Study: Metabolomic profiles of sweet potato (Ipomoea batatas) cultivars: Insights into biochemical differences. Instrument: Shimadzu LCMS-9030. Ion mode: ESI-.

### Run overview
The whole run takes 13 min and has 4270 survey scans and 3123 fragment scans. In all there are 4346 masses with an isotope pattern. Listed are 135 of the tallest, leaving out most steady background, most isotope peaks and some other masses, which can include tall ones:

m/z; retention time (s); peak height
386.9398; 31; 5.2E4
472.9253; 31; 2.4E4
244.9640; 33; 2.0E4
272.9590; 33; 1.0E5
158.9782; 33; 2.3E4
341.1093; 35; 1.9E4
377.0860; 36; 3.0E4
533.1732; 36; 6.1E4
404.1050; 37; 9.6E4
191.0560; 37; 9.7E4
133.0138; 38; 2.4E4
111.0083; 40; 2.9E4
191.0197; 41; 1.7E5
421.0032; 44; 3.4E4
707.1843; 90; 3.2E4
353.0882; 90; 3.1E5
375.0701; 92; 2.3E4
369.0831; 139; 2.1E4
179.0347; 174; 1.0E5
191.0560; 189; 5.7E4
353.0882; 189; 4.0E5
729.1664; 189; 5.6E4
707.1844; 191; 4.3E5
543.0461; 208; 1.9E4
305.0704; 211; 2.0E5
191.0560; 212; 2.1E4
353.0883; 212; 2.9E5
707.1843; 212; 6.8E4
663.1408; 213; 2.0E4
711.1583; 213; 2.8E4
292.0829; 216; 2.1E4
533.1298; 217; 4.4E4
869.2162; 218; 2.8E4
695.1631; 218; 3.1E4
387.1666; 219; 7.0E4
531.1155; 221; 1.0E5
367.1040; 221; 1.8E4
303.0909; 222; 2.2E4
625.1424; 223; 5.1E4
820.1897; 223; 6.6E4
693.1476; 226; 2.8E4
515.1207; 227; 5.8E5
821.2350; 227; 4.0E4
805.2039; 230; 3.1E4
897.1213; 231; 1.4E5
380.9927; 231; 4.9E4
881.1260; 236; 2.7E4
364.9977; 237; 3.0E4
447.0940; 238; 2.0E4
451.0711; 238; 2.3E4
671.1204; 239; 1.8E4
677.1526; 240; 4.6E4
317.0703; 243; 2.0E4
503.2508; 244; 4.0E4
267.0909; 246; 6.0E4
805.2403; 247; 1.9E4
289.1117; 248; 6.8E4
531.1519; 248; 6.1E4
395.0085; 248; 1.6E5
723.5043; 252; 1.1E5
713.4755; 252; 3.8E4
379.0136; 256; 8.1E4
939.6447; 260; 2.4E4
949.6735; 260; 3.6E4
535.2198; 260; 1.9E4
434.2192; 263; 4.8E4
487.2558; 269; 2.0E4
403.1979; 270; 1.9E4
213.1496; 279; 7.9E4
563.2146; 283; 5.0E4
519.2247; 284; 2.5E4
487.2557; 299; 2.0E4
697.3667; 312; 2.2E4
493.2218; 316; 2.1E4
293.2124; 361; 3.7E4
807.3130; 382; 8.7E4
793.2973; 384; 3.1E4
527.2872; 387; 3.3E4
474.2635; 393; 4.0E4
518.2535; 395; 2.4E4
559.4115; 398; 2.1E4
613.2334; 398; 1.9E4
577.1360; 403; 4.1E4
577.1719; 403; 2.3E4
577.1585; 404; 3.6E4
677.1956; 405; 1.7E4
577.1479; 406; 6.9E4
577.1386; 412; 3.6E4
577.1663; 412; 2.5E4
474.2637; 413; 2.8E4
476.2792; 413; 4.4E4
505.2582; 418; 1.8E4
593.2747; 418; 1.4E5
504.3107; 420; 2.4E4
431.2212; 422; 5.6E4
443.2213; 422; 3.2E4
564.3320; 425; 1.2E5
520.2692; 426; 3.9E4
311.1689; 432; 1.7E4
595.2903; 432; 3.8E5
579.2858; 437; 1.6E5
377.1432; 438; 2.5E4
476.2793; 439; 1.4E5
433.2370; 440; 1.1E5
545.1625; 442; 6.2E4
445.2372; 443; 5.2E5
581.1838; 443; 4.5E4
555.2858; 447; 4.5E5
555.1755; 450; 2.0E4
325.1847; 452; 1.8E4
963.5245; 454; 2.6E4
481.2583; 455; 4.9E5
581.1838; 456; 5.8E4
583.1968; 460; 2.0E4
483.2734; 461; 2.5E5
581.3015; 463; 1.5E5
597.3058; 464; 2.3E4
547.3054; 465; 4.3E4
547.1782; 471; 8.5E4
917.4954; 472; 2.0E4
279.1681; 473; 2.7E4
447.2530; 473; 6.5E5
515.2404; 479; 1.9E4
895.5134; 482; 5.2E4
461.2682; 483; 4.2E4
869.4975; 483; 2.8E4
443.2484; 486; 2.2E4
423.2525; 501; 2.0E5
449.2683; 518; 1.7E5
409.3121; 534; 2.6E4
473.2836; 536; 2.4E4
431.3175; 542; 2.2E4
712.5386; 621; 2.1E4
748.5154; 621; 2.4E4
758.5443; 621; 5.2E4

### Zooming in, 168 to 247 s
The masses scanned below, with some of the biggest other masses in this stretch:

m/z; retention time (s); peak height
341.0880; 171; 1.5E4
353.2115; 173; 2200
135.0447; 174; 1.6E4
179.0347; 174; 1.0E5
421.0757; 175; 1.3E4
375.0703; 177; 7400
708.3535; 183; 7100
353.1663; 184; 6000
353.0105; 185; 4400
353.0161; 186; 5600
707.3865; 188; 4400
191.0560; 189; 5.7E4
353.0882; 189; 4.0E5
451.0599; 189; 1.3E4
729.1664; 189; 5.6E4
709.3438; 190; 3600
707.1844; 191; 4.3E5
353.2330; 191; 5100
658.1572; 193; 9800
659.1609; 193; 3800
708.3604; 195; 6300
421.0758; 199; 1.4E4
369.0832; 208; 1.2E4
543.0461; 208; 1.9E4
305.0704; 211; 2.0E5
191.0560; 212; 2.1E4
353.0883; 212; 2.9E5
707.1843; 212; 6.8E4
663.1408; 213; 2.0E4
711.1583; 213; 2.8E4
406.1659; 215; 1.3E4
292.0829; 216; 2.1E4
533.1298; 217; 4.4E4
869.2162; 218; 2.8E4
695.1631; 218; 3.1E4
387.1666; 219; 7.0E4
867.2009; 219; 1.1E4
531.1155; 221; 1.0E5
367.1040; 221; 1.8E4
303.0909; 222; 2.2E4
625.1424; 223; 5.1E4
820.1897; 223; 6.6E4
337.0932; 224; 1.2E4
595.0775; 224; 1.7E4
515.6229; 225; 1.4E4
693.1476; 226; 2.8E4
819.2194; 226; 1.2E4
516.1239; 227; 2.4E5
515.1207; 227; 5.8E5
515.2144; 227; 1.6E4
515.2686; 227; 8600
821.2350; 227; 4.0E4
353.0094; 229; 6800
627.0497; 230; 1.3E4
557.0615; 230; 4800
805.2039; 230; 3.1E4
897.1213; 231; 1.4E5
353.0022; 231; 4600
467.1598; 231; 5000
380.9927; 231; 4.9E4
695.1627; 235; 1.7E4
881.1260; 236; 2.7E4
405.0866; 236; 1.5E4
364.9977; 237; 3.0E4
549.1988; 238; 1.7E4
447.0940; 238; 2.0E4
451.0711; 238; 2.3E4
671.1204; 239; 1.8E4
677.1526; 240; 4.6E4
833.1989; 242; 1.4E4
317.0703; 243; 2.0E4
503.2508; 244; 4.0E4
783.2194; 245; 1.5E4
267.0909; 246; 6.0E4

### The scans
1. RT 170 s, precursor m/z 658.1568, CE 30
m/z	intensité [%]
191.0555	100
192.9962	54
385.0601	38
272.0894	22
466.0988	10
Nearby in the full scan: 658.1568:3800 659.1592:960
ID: Ion formula probably C26H32N3O15S-.
Peak assignments:
m/z 191.0555 C7H11O6-
m/z 192.9962 C9H5O3S-
m/z 272.0894 C10H14N3O6-

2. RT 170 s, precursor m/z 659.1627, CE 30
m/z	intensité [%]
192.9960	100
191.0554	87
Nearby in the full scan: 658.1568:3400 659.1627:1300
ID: Ion formula probably C31H31O16-. Another ion of the same compound would help confirm this. Some main peaks are unassigned, so the spectrum may be mixed.

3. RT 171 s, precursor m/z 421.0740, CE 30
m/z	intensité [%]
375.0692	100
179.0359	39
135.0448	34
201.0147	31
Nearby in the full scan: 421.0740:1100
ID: Ion formula probably C17H18NaO11-. Another ion of the same compound would help confirm this.
Peak assignments:
m/z 135.0448 C8H7O2-
m/z 375.0692 C16H16NaO9- (CH2O2 lost)

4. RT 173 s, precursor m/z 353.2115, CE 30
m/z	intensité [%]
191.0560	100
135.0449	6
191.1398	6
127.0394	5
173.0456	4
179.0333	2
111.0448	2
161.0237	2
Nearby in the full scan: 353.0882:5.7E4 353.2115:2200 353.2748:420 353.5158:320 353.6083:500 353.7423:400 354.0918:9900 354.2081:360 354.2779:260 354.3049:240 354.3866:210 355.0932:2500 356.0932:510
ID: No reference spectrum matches. Ranked ion formulas (unconfirmed): C16H34O6P- 0.58. Top candidate: [M-H]- of C16H35O6P. If C16H34O6P-: fragment formulas: 135.0449 C8H7O2-, 127.0394 C6H7O3-. The spectrum may be mixed.

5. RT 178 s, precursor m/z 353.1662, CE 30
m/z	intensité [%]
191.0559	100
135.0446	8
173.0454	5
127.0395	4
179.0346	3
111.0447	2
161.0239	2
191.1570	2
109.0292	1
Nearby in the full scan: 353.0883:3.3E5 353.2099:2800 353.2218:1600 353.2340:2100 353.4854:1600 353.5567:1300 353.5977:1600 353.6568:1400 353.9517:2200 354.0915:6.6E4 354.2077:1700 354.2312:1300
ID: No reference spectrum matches. Ranked ion formulas (unconfirmed): C15H29O7S- 0.08. The spectrum may be mixed.

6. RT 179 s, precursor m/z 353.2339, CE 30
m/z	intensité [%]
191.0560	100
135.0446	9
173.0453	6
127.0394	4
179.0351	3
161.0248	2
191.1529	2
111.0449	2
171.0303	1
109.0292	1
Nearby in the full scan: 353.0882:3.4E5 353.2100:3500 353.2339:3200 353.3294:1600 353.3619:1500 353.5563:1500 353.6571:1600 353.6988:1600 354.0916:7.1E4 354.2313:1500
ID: Ion formula C20H33O5-; adduct and structure open. Some main peaks are unassigned, so the spectrum may be mixed. The spectrum may be mixed.

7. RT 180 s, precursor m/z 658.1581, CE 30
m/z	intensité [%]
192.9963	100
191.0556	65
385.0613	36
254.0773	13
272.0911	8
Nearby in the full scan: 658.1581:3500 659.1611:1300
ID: Ion formula probably C26H32N3O15S-.
Possible structures for C26H33N3O15S [M-H]- (probability):
NC(CCC(=O)NC(CSc1cc(C=CC(=O)OC2CC(O)(C(=O)O)CC(O)C2O)cc(O)c1O)C(=O)NCC(=O)O)C(=O)O (in silico): 10%
NC(CCC(=O)NC(CSc1c(C=CC(=O)OC2CC(O)(C(=O)O)CC(O)C2O)ccc(O)c1O)C(=O)NCC(=O)O)C(=O)O (in silico): 6%
something else: 84%
Peak assignments:
m/z 191.0556 C7H11O6-
m/z 192.9963 C9H5O3S-
m/z 254.0773 C10H12N3O5-
m/z 272.0911 C7H18N3O6S-

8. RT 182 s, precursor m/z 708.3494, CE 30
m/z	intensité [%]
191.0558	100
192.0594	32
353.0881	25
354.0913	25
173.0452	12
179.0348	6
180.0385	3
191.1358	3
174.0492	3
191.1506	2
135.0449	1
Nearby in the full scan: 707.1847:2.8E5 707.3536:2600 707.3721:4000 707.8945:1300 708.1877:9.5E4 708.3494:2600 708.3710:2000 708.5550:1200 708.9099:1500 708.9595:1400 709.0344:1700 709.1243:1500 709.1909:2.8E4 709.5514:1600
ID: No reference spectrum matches. Formula: undetermined. The spectrum may be mixed.

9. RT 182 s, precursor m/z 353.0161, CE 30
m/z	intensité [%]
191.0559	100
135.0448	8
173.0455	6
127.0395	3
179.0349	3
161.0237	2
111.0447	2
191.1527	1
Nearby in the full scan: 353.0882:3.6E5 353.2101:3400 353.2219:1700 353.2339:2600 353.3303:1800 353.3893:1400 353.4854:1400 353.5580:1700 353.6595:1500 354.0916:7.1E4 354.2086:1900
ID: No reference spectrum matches. Ranked ion formulas (unconfirmed): C15H13O6S2- 0.87. Top candidate: [M-H]- of C15H14O6S2. The spectrum may be mixed.

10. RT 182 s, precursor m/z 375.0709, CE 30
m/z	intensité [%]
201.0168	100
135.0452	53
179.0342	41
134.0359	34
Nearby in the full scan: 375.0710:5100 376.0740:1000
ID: Elutes with scan 3, whose fragments include this mass, so it may be a piece formed before the scan. Without that clue: Likely Chlorogenic Acid, O=C(C=Cc1ccc(O)c(O)c1)OC1CC(O)(C(=O)O)CC(O)C1O (C16H18O9, [M+Na-2H]-). Class: Cinnamic acids and derivatives. Another ion of the same compound would help confirm this.
Peak assignments:
m/z 135.0452 C8H7O2- (*C=Cc1ccc(O)c(O)c1)
m/z 179.0342 C9H7O4- caffeate
m/z 201.0168 C9H6NaO4-

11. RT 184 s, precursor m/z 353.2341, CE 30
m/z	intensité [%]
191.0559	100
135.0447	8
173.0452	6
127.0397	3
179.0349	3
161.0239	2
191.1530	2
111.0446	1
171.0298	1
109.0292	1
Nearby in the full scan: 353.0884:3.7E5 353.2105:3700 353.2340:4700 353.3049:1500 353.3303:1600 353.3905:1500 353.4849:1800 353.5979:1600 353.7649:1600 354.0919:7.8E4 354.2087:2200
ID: Ion formula C20H33O5-; adduct and structure open. Some main peaks are unassigned, so the spectrum may be mixed. The spectrum may be mixed.

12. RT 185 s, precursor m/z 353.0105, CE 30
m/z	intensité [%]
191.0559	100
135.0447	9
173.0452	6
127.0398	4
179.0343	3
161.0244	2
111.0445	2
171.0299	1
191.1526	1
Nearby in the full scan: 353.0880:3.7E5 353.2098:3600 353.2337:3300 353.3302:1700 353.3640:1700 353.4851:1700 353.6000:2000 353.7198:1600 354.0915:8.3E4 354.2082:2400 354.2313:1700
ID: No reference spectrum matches. Ranked ion formulas (unconfirmed): C13H11N2O6P2- 0.27. The spectrum may be mixed.

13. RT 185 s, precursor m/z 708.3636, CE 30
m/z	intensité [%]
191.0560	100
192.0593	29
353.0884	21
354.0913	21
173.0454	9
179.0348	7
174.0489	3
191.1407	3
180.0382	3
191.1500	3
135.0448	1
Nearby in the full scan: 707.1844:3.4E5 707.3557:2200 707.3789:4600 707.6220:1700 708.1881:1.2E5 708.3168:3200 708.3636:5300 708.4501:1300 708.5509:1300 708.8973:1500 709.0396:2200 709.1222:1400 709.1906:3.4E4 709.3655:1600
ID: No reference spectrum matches. Formula: undetermined. The spectrum may be mixed.

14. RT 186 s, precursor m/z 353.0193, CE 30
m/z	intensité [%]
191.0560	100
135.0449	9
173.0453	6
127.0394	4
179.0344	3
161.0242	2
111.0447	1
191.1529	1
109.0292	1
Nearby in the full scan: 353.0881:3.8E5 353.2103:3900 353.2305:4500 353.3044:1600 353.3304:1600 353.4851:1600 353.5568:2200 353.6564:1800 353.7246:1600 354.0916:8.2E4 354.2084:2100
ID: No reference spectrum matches. Ranked ion formulas (unconfirmed): C11H15O9P2- 0.32; C11H13O11S- 0.22. The spectrum may be mixed.

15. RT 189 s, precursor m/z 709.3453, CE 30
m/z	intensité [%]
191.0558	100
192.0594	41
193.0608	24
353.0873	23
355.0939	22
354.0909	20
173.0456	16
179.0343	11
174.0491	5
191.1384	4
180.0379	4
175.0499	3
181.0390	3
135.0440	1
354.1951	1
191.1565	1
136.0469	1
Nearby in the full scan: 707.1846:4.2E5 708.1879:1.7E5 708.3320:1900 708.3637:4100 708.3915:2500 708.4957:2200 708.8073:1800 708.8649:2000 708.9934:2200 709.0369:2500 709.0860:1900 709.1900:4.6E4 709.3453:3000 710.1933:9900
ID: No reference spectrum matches. Formula: undetermined. The spectrum may be mixed.

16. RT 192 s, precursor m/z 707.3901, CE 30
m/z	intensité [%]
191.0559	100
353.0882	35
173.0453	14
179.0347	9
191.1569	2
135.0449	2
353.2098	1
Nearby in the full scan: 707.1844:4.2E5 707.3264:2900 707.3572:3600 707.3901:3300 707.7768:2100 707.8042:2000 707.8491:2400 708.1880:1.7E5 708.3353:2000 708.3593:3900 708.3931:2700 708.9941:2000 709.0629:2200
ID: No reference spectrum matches. Formula: undetermined. The spectrum may be mixed.

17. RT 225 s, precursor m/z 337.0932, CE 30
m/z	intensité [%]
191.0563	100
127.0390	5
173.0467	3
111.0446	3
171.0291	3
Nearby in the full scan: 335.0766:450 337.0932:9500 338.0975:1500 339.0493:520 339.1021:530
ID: Likely O=C(C=Cc1ccc(O)cc1)OC1CC(O)(C(=O)O)CC(O)C1O or a close isomer (C16H18O8, [M-H]-). Class: Organooxygen compounds.
Possible structures for C16H18O8 [M-H]- (probability):
O=C(C=Cc1ccc(O)cc1)OC1CC(O)(C(=O)O)CC(O)C1O: 28%
O=C(C=Cc1ccc(O)cc1)OC1(C(=O)O)CC(O)C(O)C(O)C1: 13%
4-P-Coumaroylquinic acid, O=C(C=Cc1ccc(O)cc1)OC1C(O)CC(O)(C(=O)O)CC1O: 3%
O=C(C=Cc1ccc(O)cc1)OC(=O)C1(O)CC(O)C(O)C(O)C1: 3%
something else: 53%
Peak assignments:
m/z 127.0390 C6H7O3-
m/z 191.0563 C7H11O6-

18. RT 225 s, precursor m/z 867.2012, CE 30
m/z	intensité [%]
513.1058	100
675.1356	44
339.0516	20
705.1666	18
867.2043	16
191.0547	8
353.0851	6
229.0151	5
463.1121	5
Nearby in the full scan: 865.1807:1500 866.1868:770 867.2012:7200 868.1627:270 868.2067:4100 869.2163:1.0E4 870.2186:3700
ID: Ion formula probably C41H39O21-.

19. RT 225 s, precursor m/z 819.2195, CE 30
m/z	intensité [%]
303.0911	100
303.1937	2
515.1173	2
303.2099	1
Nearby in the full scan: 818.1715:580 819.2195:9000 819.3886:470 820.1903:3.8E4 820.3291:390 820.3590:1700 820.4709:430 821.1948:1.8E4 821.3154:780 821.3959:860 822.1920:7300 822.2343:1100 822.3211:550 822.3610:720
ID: Ion formula probably C34H43O23-. This scan alone may not settle the call.

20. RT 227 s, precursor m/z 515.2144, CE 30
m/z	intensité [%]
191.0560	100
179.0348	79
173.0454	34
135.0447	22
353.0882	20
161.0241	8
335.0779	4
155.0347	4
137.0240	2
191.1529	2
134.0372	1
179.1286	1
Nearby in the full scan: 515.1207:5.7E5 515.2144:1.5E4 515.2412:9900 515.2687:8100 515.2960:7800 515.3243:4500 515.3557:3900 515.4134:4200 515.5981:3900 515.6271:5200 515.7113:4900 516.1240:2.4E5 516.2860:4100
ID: Likely multiply charged ion. Another ion of the same compound would help confirm this. The spectrum may be mixed.

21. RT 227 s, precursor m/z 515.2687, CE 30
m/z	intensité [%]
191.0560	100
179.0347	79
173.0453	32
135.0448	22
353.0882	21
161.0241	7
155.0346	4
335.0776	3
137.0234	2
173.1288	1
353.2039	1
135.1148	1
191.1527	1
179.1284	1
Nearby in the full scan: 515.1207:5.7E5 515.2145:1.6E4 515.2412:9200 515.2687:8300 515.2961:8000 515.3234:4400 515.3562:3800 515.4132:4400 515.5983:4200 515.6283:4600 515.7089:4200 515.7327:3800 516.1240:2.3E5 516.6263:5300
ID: Likely multiply charged ion. Another ion of the same compound would help confirm this. The spectrum may be mixed.

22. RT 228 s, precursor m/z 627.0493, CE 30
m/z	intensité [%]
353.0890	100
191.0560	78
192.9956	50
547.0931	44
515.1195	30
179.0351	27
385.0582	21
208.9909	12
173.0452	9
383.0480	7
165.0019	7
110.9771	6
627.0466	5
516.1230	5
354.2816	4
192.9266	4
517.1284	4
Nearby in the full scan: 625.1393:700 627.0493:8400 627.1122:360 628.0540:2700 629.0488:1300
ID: Ion C25H23O15S2-, likely [M-H]- of C25H24O15S2; structure open. Class: Organooxygen compounds.
Peak assignments:
m/z 165.0019 C8H5O2S-
m/z 179.0351 C9H7O4-
m/z 192.9956 C9H5O3S-
m/z 208.9909 C9H5O4S-
m/z 515.1195 C25H23O12-
m/z 547.0931 C25H23O12S- (SO3 lost)
m/z 627.0466 C25H23O15S2- (precursor)

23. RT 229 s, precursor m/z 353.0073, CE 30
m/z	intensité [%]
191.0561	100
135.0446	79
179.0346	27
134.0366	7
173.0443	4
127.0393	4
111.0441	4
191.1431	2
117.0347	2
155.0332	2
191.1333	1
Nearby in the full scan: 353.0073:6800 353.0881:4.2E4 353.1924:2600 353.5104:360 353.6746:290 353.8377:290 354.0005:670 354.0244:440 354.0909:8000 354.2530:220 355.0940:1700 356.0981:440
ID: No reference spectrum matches. Ranked ion formulas (unconfirmed): C8H11N4O8P2- 0.08. The spectrum may be mixed.

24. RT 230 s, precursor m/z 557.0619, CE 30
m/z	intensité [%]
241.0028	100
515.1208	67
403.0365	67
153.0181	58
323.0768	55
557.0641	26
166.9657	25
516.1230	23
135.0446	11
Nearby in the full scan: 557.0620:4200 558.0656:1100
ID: Ion formula probably C22H21O15S-. This scan alone may not settle the call.

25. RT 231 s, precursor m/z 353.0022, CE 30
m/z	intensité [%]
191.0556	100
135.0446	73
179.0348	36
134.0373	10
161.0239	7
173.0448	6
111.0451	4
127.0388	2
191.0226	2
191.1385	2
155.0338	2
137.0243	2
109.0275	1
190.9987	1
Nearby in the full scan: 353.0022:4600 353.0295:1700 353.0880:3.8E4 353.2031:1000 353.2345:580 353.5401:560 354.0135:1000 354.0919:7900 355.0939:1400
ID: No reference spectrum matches. Ranked ion formulas (unconfirmed): C11H15O7P2S- 0.46. The spectrum may be mixed.

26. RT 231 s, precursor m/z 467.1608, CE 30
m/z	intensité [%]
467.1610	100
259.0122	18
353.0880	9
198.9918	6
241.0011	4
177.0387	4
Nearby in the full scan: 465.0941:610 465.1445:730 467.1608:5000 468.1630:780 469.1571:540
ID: Ion C19H31O11S-, likely [M-H]- of C19H32O11S; structure open.
Possible structures for C19H32O11S [M-H]- (probability):
CC(C=CC1(O)C(C)CC(=O)CC1(C)C)OC1OC(CO)C(O)C(OS(=O)(=O)O)C1O: 21%
CC(O)C=CC12OC1(C)CC(OC1OC(COS(=O)(=O)O)C(O)C(O)C1O)CC2(C)C (in silico): 5%
something else: 74%
Peak assignments:
m/z 177.0387 C10H9OS-
m/z 198.9918 C4H7O7S-
m/z 241.0011 C6H9O8S-
m/z 259.0122 C6H11O9S-
m/z 353.0880 C16H17O9-
m/z 467.1610 C19H31O11S- (precursor)

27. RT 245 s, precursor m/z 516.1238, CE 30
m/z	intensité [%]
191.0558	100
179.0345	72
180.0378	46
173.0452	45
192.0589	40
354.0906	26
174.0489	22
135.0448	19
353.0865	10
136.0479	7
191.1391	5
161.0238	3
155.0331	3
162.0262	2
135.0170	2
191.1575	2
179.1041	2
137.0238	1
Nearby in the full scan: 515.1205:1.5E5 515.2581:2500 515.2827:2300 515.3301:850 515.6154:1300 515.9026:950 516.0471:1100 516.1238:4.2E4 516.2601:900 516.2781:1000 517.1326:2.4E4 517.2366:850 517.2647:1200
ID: Likely 3,4-di-O-caffeoylquinic acid, O=C(C=Cc1ccc(O)c(O)c1)OC1CC(O)(C(=O)O)CC(O)C1OC(=O)C=Cc1ccc(O)c(O)c1 (C25H24O12, [M-H]-). Class: Organooxygen compounds. The selected precursor is its M+1 isotope peak.

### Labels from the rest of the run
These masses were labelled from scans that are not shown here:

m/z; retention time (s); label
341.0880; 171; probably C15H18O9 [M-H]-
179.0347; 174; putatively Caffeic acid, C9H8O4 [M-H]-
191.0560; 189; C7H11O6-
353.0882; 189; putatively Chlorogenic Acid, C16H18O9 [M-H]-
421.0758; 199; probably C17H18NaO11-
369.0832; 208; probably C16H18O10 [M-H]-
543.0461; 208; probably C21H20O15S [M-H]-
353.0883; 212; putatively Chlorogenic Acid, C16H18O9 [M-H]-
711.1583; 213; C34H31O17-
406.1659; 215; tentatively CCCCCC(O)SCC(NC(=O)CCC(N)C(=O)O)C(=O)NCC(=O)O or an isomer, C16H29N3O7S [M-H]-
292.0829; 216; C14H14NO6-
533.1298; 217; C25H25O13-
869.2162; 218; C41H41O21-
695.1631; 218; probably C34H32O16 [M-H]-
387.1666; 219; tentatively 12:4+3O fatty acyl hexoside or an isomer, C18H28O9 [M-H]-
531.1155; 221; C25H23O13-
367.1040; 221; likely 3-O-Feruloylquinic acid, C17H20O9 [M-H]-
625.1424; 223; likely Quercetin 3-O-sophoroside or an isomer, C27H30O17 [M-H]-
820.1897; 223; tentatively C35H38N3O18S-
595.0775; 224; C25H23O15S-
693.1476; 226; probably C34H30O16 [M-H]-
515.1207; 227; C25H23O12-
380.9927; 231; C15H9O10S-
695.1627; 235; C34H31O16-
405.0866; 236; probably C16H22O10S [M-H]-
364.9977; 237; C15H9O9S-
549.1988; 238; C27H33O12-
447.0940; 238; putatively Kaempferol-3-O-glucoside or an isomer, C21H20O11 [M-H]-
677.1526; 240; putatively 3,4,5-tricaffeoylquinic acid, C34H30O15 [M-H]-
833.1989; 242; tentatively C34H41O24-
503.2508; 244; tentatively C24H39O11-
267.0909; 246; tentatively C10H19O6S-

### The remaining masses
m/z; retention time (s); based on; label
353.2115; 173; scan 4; unknown
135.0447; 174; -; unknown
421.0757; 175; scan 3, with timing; probably [M-H+HCOONa]- of the molecule that gives 375.0703 (likely Chlorogenic Acid)
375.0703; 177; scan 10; likely Chlorogenic Acid, C16H18O9 [M+Na-2H]-
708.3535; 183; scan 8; unknown
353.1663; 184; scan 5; unknown
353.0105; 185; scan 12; unknown
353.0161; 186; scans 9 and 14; unknown
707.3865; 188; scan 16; unknown
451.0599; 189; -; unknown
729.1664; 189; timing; probably [2M+Na-2H]- of the molecule that gives 353.0882 (putatively Chlorogenic Acid)
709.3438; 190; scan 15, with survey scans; probably an isotope peak of 708.8344
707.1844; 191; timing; probably [2M-H]- of the molecule that gives 353.0882 (putatively Chlorogenic Acid)
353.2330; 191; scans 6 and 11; probably C20H33O5- (the spectrum may be mixed)
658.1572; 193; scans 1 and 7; tentatively C26H32N3O15S-
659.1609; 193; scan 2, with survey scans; probably an isotope peak of 658.1572, and not the ion that its scan alone suggests
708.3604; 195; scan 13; unknown
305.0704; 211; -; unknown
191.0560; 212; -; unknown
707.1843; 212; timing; probably [2M-H]- of the molecule that gives 353.0883 (putatively Chlorogenic Acid)
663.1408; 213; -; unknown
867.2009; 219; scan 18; tentatively C41H39O21-
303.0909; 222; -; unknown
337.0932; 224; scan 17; likely O=C(C=Cc1ccc(O)cc1)OC1CC(O)(C(=O)O)CC(O)C1O or an isomer, C16H18O8 [M-H]-
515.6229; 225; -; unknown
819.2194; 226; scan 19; tentatively C34H43O23-
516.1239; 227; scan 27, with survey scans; probably an isotope peak of 515.1207
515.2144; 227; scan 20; probably a multiply charged ion
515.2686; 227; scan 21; probably a multiply charged ion
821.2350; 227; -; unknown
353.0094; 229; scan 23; unknown
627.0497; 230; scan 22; probably C25H24O15S2 [M-H]-
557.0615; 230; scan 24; tentatively C22H21O15S-
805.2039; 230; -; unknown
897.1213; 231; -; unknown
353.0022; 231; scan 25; unknown
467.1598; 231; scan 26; probably C19H32O11S [M-H]-
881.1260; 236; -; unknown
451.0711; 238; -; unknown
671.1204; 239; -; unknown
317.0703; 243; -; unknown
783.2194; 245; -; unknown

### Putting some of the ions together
- At 177 s, 2 masses probably come from one molecule, likely Chlorogenic Acid (C16H18O9): 375.0703 [M+Na-2H]- and 421.0757 [M-H+HCOONa]-.
- At 189 s, 3 masses probably come from one molecule, putatively Chlorogenic Acid (C16H18O9): 353.0882 [M-H]-, 707.1844 [2M-H]- and 729.1664 [2M+Na-2H]-.
- At 212 s, 2 masses probably come from one molecule, putatively Chlorogenic Acid (C16H18O9): 353.0883 [M-H]- and 707.1843 [2M-H]-.